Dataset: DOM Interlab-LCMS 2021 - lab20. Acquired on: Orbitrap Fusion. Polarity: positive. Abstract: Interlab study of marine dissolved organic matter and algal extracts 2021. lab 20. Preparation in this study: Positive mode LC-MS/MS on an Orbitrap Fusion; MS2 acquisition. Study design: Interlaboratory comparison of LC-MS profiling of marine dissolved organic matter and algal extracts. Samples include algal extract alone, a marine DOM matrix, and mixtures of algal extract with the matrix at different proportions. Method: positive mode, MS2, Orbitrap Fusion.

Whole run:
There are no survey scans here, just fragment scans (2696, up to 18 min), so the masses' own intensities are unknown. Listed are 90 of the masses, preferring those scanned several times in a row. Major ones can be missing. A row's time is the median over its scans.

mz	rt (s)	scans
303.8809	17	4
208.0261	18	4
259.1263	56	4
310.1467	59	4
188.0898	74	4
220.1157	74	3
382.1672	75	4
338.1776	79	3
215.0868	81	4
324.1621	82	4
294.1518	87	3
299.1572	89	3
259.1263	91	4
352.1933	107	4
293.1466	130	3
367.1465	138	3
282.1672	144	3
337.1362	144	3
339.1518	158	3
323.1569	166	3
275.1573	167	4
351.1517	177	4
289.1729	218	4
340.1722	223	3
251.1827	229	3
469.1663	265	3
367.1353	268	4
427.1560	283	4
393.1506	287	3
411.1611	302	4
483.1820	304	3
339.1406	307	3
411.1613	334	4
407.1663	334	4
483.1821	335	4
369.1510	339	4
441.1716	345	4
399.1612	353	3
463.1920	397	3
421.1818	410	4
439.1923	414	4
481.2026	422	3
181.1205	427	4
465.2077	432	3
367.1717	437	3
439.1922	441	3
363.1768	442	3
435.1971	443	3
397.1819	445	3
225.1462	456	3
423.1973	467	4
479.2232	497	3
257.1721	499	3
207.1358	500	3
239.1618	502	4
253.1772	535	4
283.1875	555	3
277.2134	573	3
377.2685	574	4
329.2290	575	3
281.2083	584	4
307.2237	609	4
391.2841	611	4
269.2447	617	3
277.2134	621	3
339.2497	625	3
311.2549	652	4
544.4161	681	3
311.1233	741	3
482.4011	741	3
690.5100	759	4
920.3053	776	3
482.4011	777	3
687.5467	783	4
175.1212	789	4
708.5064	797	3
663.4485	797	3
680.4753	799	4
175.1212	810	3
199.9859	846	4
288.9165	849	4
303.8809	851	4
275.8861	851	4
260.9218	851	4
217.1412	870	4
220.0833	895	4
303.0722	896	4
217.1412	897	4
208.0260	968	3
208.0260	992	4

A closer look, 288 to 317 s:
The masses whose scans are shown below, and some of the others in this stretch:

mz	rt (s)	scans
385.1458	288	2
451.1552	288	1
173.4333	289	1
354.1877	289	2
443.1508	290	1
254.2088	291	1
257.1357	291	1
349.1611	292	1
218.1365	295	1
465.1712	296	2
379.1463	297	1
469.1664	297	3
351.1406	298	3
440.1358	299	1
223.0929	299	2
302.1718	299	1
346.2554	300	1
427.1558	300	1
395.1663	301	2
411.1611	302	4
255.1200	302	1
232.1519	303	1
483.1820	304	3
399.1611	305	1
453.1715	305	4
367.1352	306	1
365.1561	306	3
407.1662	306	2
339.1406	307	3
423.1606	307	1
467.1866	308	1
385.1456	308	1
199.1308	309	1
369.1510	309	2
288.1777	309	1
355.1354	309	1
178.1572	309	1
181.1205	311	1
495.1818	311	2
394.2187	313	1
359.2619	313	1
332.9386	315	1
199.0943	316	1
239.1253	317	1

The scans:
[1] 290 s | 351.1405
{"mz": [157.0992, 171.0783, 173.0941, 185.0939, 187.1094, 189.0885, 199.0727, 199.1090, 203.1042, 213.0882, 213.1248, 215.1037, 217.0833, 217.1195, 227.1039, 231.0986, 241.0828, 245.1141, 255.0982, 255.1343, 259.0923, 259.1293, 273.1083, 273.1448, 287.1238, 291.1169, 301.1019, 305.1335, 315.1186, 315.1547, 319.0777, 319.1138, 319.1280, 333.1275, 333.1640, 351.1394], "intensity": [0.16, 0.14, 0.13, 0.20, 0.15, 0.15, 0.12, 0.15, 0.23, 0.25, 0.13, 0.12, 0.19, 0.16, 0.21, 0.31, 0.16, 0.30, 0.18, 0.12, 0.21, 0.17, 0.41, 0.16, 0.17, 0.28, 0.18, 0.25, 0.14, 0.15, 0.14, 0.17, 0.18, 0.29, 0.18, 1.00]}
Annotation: Ion C18H23O7+, likely [M+H]+ of C18H22O7; structure open.
Peak assignments:
- m/z 157.0992 C12H13+
- m/z 171.0783 C12H11O+
- m/z 173.0941 C12H13O+
- m/z 185.0939 C13H13O+
- m/z 187.1094 C13H15O+
- m/z 189.0885 C12H13O2+
- m/z 199.0727 C13H11O2+
- m/z 199.1090 C14H15O+
- m/z 203.1042 C13H15O2+
- m/z 213.0882 C14H13O2+
- m/z 213.1248 C15H17O+
- m/z 215.1037 C14H15O2+
- m/z 217.0833 C13H13O3+
- m/z 217.1195 C14H17O2+
- m/z 227.1039 C15H15O2+
- m/z 231.0986 C14H15O3+
- m/z 241.0828 C15H13O3+
- m/z 245.1141 C15H17O3+
- m/z 255.0982 C16H15O3+
- m/z 255.1343 C17H19O2+ (loss of CH4O5)
- m/z 259.1293 C16H19O3+ (loss of C2H4O4)
- m/z 273.1083 C16H17O4+ (loss of C2H6O3)
- m/z 273.1448 C17H21O3+ (loss of CH2O4)
- m/z 287.1238 C17H19O4+ (loss of CH2O2 + H2O)
- m/z 315.1186 C18H19O5+ (loss of 2 H2O)
- m/z 319.1138 C17H19O6+ (loss of CH4O)
- m/z 351.1394 C18H23O7+ precursor

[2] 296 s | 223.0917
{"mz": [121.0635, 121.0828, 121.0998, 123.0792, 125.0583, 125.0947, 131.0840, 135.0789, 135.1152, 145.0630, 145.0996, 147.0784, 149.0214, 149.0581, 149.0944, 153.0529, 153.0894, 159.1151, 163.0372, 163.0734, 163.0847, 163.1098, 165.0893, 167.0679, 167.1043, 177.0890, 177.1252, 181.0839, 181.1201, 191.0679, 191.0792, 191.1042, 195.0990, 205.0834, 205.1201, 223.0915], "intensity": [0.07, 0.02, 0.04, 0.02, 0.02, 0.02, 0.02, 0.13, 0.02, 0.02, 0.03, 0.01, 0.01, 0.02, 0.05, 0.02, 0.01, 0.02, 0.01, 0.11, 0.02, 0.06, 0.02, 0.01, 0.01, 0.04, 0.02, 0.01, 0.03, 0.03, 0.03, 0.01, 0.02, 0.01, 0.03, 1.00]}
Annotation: Ion C10H16NaO4+, likely [M+Na]+ of C10H16O4; structure open.
Peak assignments:
- m/z 121.0635 C8H9O+
- m/z 121.0998 C9H13+
- m/z 123.0792 C8H11O+
- m/z 125.0583 C7H9O2+ (loss of C3H7NaO2)
- m/z 125.0947 C8H13O+ (loss of C2H3NaO3)
- m/z 131.0840 C10H11+
- m/z 135.0789 C9H11O+
- m/z 145.0630 C10H9O+
- m/z 147.0784 C10H11O+
- m/z 149.0581 C9H9O2+
- m/z 149.0944 C10H13O+
- m/z 153.0529 C8H9O3+
- m/z 153.0894 C9H13O2+ (loss of CH3NaO2)
- m/z 163.0734 C10H11O2+
- m/z 165.0893 C10H13O2+
- m/z 167.0679 C9H11O3+
- m/z 181.0839 C10H13O3+
- m/z 223.0915 C10H16NaO4+ precursor
Candidates for C10H16O4 [M+Na]+, with the chance of each:
- 0.09 Camphoric acid, CC1(C(=O)O)CCC(C(=O)O)C1(C)C
- 0.91 not listed

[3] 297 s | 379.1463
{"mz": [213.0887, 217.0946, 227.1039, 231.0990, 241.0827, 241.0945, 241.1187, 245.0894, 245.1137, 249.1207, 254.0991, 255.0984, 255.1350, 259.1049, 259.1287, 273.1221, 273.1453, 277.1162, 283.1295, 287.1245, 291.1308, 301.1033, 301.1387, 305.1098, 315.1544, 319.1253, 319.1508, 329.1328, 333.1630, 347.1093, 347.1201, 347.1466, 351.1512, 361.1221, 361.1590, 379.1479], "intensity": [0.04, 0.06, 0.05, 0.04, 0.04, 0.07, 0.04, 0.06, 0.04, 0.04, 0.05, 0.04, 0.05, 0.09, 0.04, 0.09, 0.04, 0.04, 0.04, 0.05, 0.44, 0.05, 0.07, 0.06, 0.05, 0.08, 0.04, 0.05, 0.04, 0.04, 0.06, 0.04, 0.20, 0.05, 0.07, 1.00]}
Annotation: Candidate ion formulas, none certain: C18H23N2O7+, score 0.37. Losses from the precursor: CO to 351.1512, CH4O to 347.1201, C2H4O2 to 319.1253, C6H10O5 to 217.0946.

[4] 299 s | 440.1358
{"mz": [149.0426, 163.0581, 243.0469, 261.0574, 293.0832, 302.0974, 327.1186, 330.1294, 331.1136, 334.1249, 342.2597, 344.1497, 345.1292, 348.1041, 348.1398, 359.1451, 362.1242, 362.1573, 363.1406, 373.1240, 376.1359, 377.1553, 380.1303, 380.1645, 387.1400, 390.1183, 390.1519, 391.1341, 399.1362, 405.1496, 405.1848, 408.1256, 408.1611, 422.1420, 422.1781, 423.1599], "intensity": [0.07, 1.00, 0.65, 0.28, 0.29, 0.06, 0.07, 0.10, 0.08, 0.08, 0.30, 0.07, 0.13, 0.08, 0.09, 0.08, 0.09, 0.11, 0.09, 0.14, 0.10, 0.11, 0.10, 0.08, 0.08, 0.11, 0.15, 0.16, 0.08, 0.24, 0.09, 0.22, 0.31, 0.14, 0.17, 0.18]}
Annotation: By mass alone: 163.0581 C6H11O5+, 149.0426 C5H9O5+.

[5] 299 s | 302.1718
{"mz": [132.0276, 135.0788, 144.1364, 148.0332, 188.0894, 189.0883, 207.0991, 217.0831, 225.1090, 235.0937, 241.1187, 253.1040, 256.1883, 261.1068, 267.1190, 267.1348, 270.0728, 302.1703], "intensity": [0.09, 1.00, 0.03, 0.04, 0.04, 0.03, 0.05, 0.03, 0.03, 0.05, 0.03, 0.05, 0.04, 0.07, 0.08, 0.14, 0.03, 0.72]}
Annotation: Ion C18H24NO3+, likely [M+NH4]+ of C18H20O3; structure open.
Peak assignments:
- m/z 135.0788 C9H11O+
- m/z 207.0991 C12H15O3+ (loss of C6H9N)
- m/z 267.1348 C18H19O2+ (loss of H2O + NH3)
- m/z 302.1703 C18H24NO3+ precursor
Candidates for C18H20O3 [M+NH4]+, with the chance of each:
- 0.27 4-[2-[4-(oxiran-2-ylmethoxy)phenyl]propan-2-yl]phenol, CC(C)(c1ccc(O)cc1)c1ccc(OCC2CO2)cc1
- 0.73 not listed

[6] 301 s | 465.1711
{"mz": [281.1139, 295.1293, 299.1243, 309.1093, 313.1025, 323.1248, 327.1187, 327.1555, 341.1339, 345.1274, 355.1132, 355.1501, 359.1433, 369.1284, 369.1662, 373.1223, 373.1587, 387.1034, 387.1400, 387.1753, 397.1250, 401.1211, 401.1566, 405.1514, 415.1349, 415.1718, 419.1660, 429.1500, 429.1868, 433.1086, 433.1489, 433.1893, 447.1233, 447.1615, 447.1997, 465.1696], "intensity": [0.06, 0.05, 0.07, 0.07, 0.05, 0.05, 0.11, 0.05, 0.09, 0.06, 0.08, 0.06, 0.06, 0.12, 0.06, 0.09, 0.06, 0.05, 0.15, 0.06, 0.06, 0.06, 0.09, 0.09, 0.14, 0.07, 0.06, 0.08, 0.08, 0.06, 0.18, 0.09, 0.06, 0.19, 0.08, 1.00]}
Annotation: Ion C23H29O10+, likely [M+H]+ of C23H28O10; structure open.

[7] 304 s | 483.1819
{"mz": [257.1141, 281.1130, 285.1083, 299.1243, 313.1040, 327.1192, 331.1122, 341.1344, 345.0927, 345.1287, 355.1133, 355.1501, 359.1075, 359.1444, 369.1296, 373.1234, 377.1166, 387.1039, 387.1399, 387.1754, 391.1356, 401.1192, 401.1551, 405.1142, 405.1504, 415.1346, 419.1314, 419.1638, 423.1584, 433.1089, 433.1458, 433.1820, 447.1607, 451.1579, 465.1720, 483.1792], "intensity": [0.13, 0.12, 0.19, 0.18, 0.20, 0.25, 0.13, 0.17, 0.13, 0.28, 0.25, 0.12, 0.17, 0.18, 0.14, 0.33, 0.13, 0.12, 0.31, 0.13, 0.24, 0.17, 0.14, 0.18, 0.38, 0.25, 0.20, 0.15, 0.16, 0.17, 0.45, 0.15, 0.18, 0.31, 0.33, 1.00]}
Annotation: Ion C23H31O11+, likely [M+H]+ of C23H30O11; structure open.
Peak assignments:
- m/z 257.1141 C16H17O3+
- m/z 285.1083 C17H17O4+
- m/z 299.1243 C18H19O4+
- m/z 341.1344 C20H21O5+
- m/z 345.1287 C19H21O6+
- m/z 355.1133 C20H19O6+
- m/z 355.1501 C21H23O5+
- m/z 359.1444 C20H23O6+
- m/z 369.1296 C21H21O6+
- m/z 373.1234 C20H21O7+
- m/z 387.1039 C20H19O8+
- m/z 387.1399 C21H23O7+
- m/z 387.1754 C22H27O6+ (loss of CH4O5)
- m/z 401.1192 C21H21O8+
- m/z 401.1551 C22H25O7+
- m/z 405.1142 C20H21O9+
- m/z 405.1504 C21H25O8+ (loss of C2H6O3)
- m/z 415.1346 C22H23O8+
- m/z 419.1638 C22H27O8+ (loss of CH2O2 + H2O)
- m/z 447.1607 C23H27O9+ (loss of 2 H2O)
- m/z 483.1792 C23H31O11+ precursor

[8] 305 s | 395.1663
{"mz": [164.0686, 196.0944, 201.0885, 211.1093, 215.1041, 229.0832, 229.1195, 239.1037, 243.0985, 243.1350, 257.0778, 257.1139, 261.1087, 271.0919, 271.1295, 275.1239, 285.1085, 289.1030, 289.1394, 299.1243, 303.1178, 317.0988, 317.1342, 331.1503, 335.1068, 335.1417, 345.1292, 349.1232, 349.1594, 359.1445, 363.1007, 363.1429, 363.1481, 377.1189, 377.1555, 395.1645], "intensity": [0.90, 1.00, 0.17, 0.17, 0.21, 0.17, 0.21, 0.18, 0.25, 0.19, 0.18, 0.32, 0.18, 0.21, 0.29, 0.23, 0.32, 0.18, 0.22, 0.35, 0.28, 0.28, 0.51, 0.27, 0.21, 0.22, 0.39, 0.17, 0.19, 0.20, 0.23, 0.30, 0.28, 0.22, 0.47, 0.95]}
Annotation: Ion C20H27O8+, likely [M+H]+ of C20H26O8; structure open.
Peak assignments:
- m/z 201.0885 C13H13O2+
- m/z 211.1093 C15H15O+
- m/z 215.1041 C14H15O2+
- m/z 229.0832 C14H13O3+
- m/z 229.1195 C15H17O2+
- m/z 243.0985 C15H15O3+
- m/z 243.1350 C16H19O2+
- m/z 257.1139 C16H17O3+
- m/z 261.1087 C15H17O4+
- m/z 271.1295 C17H19O3+
- m/z 275.1239 C16H19O4+
- m/z 285.1085 C17H17O4+
- m/z 289.1030 C16H17O5+
- m/z 289.1394 C17H21O4+
- m/z 299.1243 C18H19O4+
- m/z 317.0988 C17H17O6+
- m/z 317.1342 C18H21O5+ (loss of C2H6O3)
- m/z 331.1503 C19H23O5+ (loss of CH2O2 + H2O)
- m/z 345.1292 C19H21O6+
- m/z 349.1232 C18H21O7+ (loss of C2H6O)
- m/z 349.1594 C19H25O6+ (loss of CH2O2)
- m/z 359.1445 C20H23O6+ (loss of 2 H2O)
- m/z 377.1555 C20H25O7+ (loss of H2O)
- m/z 395.1645 C20H27O8+ precursor

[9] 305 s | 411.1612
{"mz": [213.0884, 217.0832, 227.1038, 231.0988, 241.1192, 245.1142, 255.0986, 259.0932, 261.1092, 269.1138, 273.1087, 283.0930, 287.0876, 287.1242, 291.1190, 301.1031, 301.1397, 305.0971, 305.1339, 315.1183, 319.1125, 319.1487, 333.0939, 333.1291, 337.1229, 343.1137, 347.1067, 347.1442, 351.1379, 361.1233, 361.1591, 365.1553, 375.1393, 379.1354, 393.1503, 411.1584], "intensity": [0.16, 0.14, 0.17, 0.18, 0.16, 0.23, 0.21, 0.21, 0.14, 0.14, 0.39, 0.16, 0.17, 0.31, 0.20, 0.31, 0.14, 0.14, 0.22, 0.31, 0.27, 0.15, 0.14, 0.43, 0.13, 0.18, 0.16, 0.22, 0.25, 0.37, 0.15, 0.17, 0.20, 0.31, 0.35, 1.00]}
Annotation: Ion C20H27O9+, likely [M+H]+ of C20H26O9; structure open.
Peak assignments:
- m/z 213.0884 C14H13O2+
- m/z 217.0832 C13H13O3+
- m/z 227.1038 C15H15O2+
- m/z 231.0988 C14H15O3+
- m/z 241.1192 C16H17O2+
- m/z 245.1142 C15H17O3+
- m/z 259.0932 C15H15O4+
- m/z 261.1092 C15H17O4+
- m/z 269.1138 C17H17O3+
- m/z 273.1087 C16H17O4+
- m/z 283.0930 C17H15O4+
- m/z 287.1242 C17H19O4+
- m/z 291.1190 C16H19O5+
- m/z 301.1031 C17H17O5+
- m/z 301.1397 C18H21O4+
- m/z 305.1339 C17H21O5+
- m/z 315.1183 C18H19O5+
- m/z 333.0939 C17H17O7+
- m/z 333.1291 C18H21O6+ (loss of C2H6O3)
- m/z 343.1137 C19H19O6+
- m/z 347.1442 C19H23O6+ (loss of CH2O2 + H2O)
- m/z 361.1233 C19H21O7+
- m/z 365.1553 C19H25O7+ (loss of CH2O2)
- m/z 375.1393 C20H23O7+ (loss of 2 H2O)
- m/z 379.1354 C19H23O8+ (loss of CH4O)
- m/z 393.1503 C20H25O8+ (loss of H2O)
- m/z 411.1584 C20H27O9+ precursor

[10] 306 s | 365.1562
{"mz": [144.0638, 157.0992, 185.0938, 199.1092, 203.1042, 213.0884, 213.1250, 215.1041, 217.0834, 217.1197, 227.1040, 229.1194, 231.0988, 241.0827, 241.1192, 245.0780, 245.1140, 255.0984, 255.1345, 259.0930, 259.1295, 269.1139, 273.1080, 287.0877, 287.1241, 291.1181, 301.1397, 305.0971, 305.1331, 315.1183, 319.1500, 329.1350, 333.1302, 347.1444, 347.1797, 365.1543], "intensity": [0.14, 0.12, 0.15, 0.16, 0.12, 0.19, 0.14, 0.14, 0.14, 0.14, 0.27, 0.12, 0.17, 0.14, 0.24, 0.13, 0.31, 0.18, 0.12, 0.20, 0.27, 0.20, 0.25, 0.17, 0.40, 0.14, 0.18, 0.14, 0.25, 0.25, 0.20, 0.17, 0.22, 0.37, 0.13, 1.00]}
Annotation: Ion formula C19H25O7+; adduct and structure open.
Peak assignments:
- m/z 157.0992 C12H13+
- m/z 185.0938 C13H13O+
- m/z 199.1092 C14H15O+
- m/z 203.1042 C13H15O2+
- m/z 213.0884 C14H13O2+
- m/z 213.1250 C15H17O+
- m/z 215.1041 C14H15O2+
- m/z 217.0834 C13H13O3+
- m/z 217.1197 C14H17O2+
- m/z 227.1040 C15H15O2+
- m/z 229.1194 C15H17O2+
- m/z 231.0988 C14H15O3+
- m/z 241.1192 C16H17O2+
- m/z 245.0780 C14H13O4+
- m/z 245.1140 C15H17O3+
- m/z 255.0984 C16H15O3+
- m/z 255.1345 C17H19O2+
- m/z 259.0930 C15H15O4+
- m/z 259.1295 C16H19O3+
- m/z 269.1139 C17H17O3+
- m/z 273.1080 C16H17O4+ (loss of C3H8O3)
- m/z 287.0877 C16H15O5+
- m/z 287.1241 C17H19O4+ (loss of C2H6O3)
- m/z 301.1397 C18H21O4+ (loss of CH2O2 + H2O)
- m/z 315.1183 C18H19O5+
- m/z 319.1500 C18H23O5+ (loss of CH2O2)
- m/z 329.1350 C19H21O5+ (loss of 2 H2O)
- m/z 333.1302 C18H21O6+ (loss of CH4O)
- m/z 347.1444 C19H23O6+ (loss of H2O)
- m/z 365.1543 C19H25O7+ precursor

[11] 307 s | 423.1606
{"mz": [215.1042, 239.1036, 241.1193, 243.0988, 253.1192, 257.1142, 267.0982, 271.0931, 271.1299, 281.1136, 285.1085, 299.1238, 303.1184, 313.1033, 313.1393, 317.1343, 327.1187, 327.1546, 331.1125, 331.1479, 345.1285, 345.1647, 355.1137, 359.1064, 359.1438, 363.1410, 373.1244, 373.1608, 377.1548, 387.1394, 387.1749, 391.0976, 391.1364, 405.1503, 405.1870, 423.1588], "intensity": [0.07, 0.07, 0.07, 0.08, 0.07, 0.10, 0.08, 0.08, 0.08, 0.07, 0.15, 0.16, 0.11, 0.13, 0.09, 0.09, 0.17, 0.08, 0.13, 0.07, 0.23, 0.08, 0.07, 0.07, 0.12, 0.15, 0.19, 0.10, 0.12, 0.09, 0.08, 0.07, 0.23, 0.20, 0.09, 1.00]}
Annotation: Ion C21H27O9+, likely [M+H]+ of C21H26O9; structure open.
Peak assignments:
- m/z 215.1042 C14H15O2+
- m/z 239.1036 C16H15O2+
- m/z 241.1193 C16H17O2+
- m/z 243.0988 C15H15O3+
- m/z 253.1192 C17H17O2+
- m/z 257.1142 C16H17O3+
- m/z 271.0931 C16H15O4+
- m/z 271.1299 C17H19O3+
- m/z 281.1136 C18H17O3+
- m/z 285.1085 C17H17O4+
- m/z 299.1238 C18H19O4+
- m/z 303.1184 C17H19O5+
- m/z 313.1033 C18H17O5+
- m/z 313.1393 C19H21O4+
- m/z 317.1343 C18H21O5+
- m/z 327.1187 C19H19O5+
- m/z 327.1546 C20H23O4+ (loss of CH4O5)
- m/z 345.1285 C19H21O6+ (loss of C2H6O3)
- m/z 345.1647 C20H25O5+ (loss of CH2O4)
- m/z 355.1137 C20H19O6+
- m/z 359.1438 C20H23O6+ (loss of CH2O2 + H2O)
- m/z 373.1244 C20H21O7+
- m/z 377.1548 C20H25O7+ (loss of CH2O2)
- m/z 387.1394 C21H23O7+ (loss of 2 H2O)
- m/z 405.1503 C21H25O8+ (loss of H2O)
- m/z 423.1588 C21H27O9+ precursor

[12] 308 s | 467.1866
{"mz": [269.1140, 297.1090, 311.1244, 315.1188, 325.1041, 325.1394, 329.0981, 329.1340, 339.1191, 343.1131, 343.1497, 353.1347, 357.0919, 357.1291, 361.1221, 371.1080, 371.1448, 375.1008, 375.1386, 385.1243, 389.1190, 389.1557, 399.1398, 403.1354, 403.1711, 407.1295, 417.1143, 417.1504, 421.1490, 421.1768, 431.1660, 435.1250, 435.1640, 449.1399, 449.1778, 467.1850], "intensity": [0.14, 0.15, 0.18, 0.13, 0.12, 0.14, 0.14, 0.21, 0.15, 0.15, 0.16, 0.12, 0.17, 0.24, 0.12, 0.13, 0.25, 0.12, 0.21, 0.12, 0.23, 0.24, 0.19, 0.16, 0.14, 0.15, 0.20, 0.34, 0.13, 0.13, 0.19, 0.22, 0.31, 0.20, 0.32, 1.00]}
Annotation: Ion C23H31O10+, likely [M+H]+ of C23H30O10; structure open.
Peak assignments:
- m/z 269.1140 C17H17O3+
- m/z 315.1188 C18H19O5+
- m/z 325.1394 C20H21O4+
- m/z 329.1340 C19H21O5+
- m/z 339.1191 C20H19O5+
- m/z 343.1497 C20H23O5+
- m/z 353.1347 C21H21O5+
- m/z 357.1291 C20H21O6+
- m/z 371.1080 C20H19O7+
- m/z 371.1448 C21H23O6+
- m/z 375.1386 C20H23O7+ (loss of C3H8O3)
- m/z 385.1243 C21H21O7+
- m/z 389.1190 C20H21O8+
- m/z 389.1557 C21H25O7+ (loss of C2H6O3)
- m/z 399.1398 C22H23O7+
- m/z 403.1711 C22H27O7+ (loss of CH2O2 + H2O)
- m/z 407.1295 C20H23O9+ (loss of C3H8O)
- m/z 417.1504 C22H25O8+
- m/z 431.1660 C23H27O8+ (loss of 2 H2O)
- m/z 467.1850 C23H31O10+ precursor

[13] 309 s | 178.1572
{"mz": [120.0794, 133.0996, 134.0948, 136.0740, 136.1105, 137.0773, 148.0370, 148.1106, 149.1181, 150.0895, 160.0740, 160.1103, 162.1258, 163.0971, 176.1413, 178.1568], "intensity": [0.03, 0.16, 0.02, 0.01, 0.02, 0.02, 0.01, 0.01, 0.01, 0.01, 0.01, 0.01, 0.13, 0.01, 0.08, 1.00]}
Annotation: Ion C12H20N+, likely [M+H]+ of C12H19N; structure open. Likely class: Benzene and substituted derivatives.
Peak assignments:
- m/z 120.0794 C8H10N+ (loss of C4H10)
- m/z 133.0996 C10H13+ (loss of C2H7N)
- m/z 134.0948 C9H12N+ (loss of C3H8)
- m/z 136.1105 C9H14N+ (loss of C3H6)
- m/z 148.1106 C10H14N+ (loss of C2H6)
- m/z 162.1258 C11H16N+ (loss of CH4)
- m/z 178.1568 C12H20N+ precursor
Candidates for C12H19N [M+H]+, with the chance of each:
- 0.31 2,6-Diisopropylaniline, CC(C)c1cccc(C(C)C)c1N
- 0.69 not listed

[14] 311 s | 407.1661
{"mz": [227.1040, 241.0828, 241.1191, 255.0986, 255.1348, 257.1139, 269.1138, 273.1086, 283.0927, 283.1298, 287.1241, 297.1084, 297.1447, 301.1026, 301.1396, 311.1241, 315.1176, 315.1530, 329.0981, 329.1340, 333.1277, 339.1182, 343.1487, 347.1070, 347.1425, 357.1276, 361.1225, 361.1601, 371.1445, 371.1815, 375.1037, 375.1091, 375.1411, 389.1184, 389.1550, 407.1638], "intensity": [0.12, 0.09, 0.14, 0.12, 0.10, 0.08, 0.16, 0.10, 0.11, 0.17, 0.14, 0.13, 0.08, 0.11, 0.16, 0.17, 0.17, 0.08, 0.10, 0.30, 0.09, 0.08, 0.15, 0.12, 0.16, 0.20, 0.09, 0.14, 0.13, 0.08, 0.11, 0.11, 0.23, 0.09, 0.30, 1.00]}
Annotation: Ion C21H27O8+, likely [M+H]+ of C21H26O8; structure open.
Peak assignments:
- m/z 227.1040 C15H15O2+
- m/z 241.0828 C15H13O3+
- m/z 241.1191 C16H17O2+
- m/z 255.0986 C16H15O3+
- m/z 255.1348 C17H19O2+
- m/z 257.1139 C16H17O3+
- m/z 269.1138 C17H17O3+
- m/z 273.1086 C16H17O4+
- m/z 283.1298 C18H19O3+
- m/z 287.1241 C17H19O4+
- m/z 297.1084 C18H17O4+
- m/z 297.1447 C19H21O3+
- m/z 301.1026 C17H17O5+
- m/z 301.1396 C18H21O4+
- m/z 311.1241 C19H19O4+
- m/z 329.0981 C18H17O6+
- m/z 329.1340 C19H21O5+ (loss of C2H6O3)
- m/z 339.1182 C20H19O5+
- m/z 361.1601 C20H25O6+ (loss of CH2O2)
- m/z 371.1445 C21H23O6+ (loss of 2 H2O)
- m/z 389.1550 C21H25O7+ (loss of H2O)
- m/z 407.1638 C21H27O8+ precursor

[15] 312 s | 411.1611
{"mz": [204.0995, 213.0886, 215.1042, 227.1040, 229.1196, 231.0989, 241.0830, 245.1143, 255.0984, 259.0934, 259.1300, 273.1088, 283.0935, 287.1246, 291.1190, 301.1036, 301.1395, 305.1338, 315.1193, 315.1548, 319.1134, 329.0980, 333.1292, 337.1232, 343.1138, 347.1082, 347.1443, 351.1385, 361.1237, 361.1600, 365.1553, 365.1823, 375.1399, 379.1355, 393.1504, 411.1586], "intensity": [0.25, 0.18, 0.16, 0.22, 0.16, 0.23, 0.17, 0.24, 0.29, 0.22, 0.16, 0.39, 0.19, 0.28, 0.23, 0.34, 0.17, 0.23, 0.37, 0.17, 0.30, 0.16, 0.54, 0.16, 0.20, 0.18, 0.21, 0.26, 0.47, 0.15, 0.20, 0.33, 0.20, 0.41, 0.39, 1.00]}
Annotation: Ion C20H27O9+, likely [M+H]+ of C20H26O9; structure open.
Peak assignments:
- m/z 213.0886 C14H13O2+
- m/z 215.1042 C14H15O2+
- m/z 227.1040 C15H15O2+
- m/z 229.1196 C15H17O2+
- m/z 231.0989 C14H15O3+
- m/z 245.1143 C15H17O3+
- m/z 259.0934 C15H15O4+
- m/z 259.1300 C16H19O3+
- m/z 273.1088 C16H17O4+
- m/z 283.0935 C17H15O4+
- m/z 287.1246 C17H19O4+
- m/z 291.1190 C16H19O5+
- m/z 301.1036 C17H17O5+
- m/z 301.1395 C18H21O4+
- m/z 305.1338 C17H21O5+
- m/z 315.1193 C18H19O5+
- m/z 315.1548 C19H23O4+ (loss of CH4O5)
- m/z 319.1134 C17H19O6+ (loss of C3H8O3)
- m/z 329.0980 C18H17O6+
- m/z 333.1292 C18H21O6+ (loss of C2H6O3)
- m/z 337.1232 C17H21O7+ (loss of C3H6O2)
- m/z 343.1138 C19H19O6+
- m/z 347.1082 C18H19O7+
- m/z 347.1443 C19H23O6+ (loss of CH2O2 + H2O)
- m/z 361.1237 C19H21O7+
- m/z 365.1553 C19H25O7+ (loss of CH2O2)
- m/z 375.1399 C20H23O7+ (loss of 2 H2O)
- m/z 393.1504 C20H25O8+ (loss of H2O)
- m/z 411.1586 C20H27O9+ precursor

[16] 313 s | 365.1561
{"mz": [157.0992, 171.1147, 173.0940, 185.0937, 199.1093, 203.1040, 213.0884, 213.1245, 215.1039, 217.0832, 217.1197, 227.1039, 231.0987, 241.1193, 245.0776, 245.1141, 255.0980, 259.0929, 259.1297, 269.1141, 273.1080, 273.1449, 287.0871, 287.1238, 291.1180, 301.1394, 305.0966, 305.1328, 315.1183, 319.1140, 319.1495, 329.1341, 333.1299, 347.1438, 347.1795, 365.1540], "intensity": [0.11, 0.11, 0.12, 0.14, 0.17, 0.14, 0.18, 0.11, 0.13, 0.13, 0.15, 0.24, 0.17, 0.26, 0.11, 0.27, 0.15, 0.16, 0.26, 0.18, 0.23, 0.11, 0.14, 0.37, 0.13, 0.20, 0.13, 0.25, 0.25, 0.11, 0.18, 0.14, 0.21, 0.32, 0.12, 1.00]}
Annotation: Ion formula C19H25O7+; adduct and structure open.
Peak assignments:
- m/z 157.0992 C12H13+
- m/z 171.1147 C13H15+
- m/z 173.0940 C12H13O+
- m/z 185.0937 C13H13O+
- m/z 199.1093 C14H15O+
- m/z 203.1040 C13H15O2+
- m/z 213.0884 C14H13O2+
- m/z 213.1245 C15H17O+
- m/z 215.1039 C14H15O2+
- m/z 217.0832 C13H13O3+
- m/z 217.1197 C14H17O2+
- m/z 227.1039 C15H15O2+
- m/z 231.0987 C14H15O3+
- m/z 241.1193 C16H17O2+
- m/z 245.0776 C14H13O4+
- m/z 245.1141 C15H17O3+
- m/z 255.0980 C16H15O3+
- m/z 259.0929 C15H15O4+
- m/z 259.1297 C16H19O3+
- m/z 269.1141 C17H17O3+
- m/z 273.1080 C16H17O4+ (loss of C3H8O3)
- m/z 273.1449 C17H21O3+ (loss of C2H4O4)
- m/z 287.0871 C16H15O5+
- m/z 287.1238 C17H19O4+ (loss of C2H6O3)
- m/z 301.1394 C18H21O4+ (loss of CH2O2 + H2O)
- m/z 315.1183 C18H19O5+
- m/z 319.1140 C17H19O6+ (loss of C2H6O)
- m/z 319.1495 C18H23O5+ (loss of CH2O2)
- m/z 329.1341 C19H21O5+ (loss of 2 H2O)
- m/z 333.1299 C18H21O6+ (loss of CH4O)
- m/z 347.1438 C19H23O6+ (loss of H2O)
- m/z 365.1540 C19H25O7+ precursor

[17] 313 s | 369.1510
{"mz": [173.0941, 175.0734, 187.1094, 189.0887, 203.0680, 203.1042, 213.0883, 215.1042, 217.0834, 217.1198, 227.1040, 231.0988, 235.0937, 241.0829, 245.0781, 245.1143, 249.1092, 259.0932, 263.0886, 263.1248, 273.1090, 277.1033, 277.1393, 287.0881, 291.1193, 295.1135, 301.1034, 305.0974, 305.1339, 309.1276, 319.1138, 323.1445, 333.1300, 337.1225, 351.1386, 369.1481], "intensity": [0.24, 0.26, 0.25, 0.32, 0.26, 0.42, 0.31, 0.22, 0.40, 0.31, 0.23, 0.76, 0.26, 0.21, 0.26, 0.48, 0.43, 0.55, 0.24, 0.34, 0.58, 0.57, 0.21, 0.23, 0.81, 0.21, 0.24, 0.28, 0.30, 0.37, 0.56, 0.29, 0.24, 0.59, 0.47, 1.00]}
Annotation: Ion C18H25O8+, likely [M+H]+ of C18H24O8; structure open.
Peak assignments:
- m/z 173.0941 C12H13O+
- m/z 175.0734 C11H11O2+
- m/z 187.1094 C13H15O+
- m/z 189.0887 C12H13O2+
- m/z 203.0680 C12H11O3+
- m/z 203.1042 C13H15O2+
- m/z 215.1042 C14H15O2+
- m/z 217.0834 C13H13O3+
- m/z 217.1198 C14H17O2+
- m/z 227.1040 C15H15O2+
- m/z 231.0988 C14H15O3+
- m/z 235.0937 C13H15O4+
- m/z 241.0829 C15H13O3+
- m/z 245.1143 C15H17O3+
- m/z 249.1092 C14H17O4+
- m/z 259.0932 C15H15O4+
- m/z 263.0886 C14H15O5+
- m/z 263.1248 C15H19O4+
- m/z 273.1090 C16H17O4+
- m/z 277.1033 C15H17O5+ (loss of C3H8O3)
- m/z 277.1393 C16H21O4+ (loss of C2H4O4)
- m/z 287.0881 C16H15O5+
- m/z 291.1193 C16H19O5+ (loss of C2H6O3)
- m/z 295.1135 C15H19O6+ (loss of C3H6O2)
- m/z 301.1034 C17H17O5+
- m/z 305.0974 C16H17O6+
- m/z 305.1339 C17H21O5+ (loss of CH2O2 + H2O)
- m/z 319.1138 C17H19O6+
- m/z 323.1445 C17H23O6+ (loss of CH2O2)
- m/z 333.1300 C18H21O6+ (loss of 2 H2O)
- m/z 351.1386 C18H23O7+ (loss of H2O)
- m/z 369.1481 C18H25O8+ precursor

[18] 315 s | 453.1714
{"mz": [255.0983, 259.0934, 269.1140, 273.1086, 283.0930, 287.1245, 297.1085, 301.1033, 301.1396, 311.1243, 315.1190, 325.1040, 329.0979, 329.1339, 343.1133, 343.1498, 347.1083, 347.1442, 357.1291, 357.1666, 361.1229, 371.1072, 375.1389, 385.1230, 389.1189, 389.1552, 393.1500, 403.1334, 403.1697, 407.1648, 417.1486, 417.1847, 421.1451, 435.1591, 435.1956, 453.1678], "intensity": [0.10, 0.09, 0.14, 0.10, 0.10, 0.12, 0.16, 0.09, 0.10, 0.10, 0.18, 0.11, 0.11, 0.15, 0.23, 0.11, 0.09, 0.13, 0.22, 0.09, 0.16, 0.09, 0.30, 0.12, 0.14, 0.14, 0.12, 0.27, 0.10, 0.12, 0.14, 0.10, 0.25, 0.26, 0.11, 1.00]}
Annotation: Ion C22H29O10+, likely [M+H]+ of C22H28O10; structure open.
Peak assignments:
- m/z 255.0983 C16H15O3+
- m/z 259.0934 C15H15O4+
- m/z 269.1140 C17H17O3+
- m/z 273.1086 C16H17O4+
- m/z 287.1245 C17H19O4+
- m/z 301.1033 C17H17O5+
- m/z 301.1396 C18H21O4+
- m/z 311.1243 C19H19O4+
- m/z 315.1190 C18H19O5+
- m/z 325.1040 C19H17O5+
- m/z 329.1339 C19H21O5+
- m/z 343.1133 C19H19O6+
- m/z 343.1498 C20H23O5+
- m/z 347.1083 C18H19O7+
- m/z 347.1442 C19H23O6+
- m/z 357.1291 C20H21O6+
- m/z 357.1666 C21H25O5+ (loss of CH4O5)
- m/z 361.1229 C19H21O7+ (loss of C3H8O3)
- m/z 371.1072 C20H19O7+
- m/z 375.1389 C20H23O7+ (loss of C2H6O3)
- m/z 385.1230 C21H21O7+
- m/z 389.1189 C20H21O8+
- m/z 389.1552 C21H25O7+ (loss of CH2O2 + H2O)
- m/z 393.1500 C20H25O8+ (loss of C2H4O2)
- m/z 403.1334 C21H23O8+
- m/z 407.1648 C21H27O8+ (loss of CH2O2)
- m/z 417.1486 C22H25O8+ (loss of 2 H2O)
- m/z 421.1451 C21H25O9+ (loss of CH4O)
- m/z 435.1591 C22H27O9+ (loss of H2O)
- m/z 453.1678 C22H29O10+ precursor

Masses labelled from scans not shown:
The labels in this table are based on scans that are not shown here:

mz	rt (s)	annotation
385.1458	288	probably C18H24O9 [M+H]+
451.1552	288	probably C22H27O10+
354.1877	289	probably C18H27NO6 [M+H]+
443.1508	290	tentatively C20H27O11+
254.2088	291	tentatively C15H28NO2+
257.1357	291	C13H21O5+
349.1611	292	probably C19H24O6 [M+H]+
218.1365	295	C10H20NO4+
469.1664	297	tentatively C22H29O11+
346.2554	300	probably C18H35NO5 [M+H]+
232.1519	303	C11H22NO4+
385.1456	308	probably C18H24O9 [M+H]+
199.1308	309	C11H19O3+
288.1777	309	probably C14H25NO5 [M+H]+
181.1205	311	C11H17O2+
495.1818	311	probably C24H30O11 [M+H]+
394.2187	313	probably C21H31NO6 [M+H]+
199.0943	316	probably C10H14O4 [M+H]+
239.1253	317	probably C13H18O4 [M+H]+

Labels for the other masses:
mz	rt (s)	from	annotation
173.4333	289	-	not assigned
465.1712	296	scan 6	probably C23H28O10 [M+H]+
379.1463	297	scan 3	not assigned
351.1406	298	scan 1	probably C18H22O7 [M+H]+
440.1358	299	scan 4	not assigned
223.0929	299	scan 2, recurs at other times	probably C10H16O4 [M+Na]+ (perhaps background, or a peak's tail)
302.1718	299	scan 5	probably C18H20O3 [M+NH4]+
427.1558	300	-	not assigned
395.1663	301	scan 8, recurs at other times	probably C20H26O8 [M+H]+ (perhaps background, or a peak's tail)
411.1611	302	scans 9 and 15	probably C20H26O9 [M+H]+
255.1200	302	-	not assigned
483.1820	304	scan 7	probably C23H30O11 [M+H]+
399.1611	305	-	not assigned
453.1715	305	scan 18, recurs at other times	probably C22H28O10 [M+H]+ (perhaps background, or a peak's tail)
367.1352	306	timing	probably [M+H-H2O]+ of the molecule that gives 385.1456 (C18H24O9)
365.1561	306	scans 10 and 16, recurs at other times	C19H25O7+ (perhaps background, or a peak's tail)
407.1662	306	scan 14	probably C21H26O8 [M+H]+
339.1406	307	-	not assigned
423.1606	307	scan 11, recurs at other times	probably C21H26O9 [M+H]+ (perhaps background, or a peak's tail)
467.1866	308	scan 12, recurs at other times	probably C23H30O10 [M+H]+ (perhaps background, or a peak's tail)
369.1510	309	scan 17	probably C18H24O8 [M+H]+
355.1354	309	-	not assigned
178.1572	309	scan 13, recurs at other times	probably C12H19N [M+H]+ (perhaps background, or a peak's tail)
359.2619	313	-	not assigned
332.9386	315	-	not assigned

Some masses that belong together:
- At 308 s, 2 masses probably come from one molecule, C18H24O9: 385.1456 [M+H]+ and 367.1352 [M+H-H2O]+.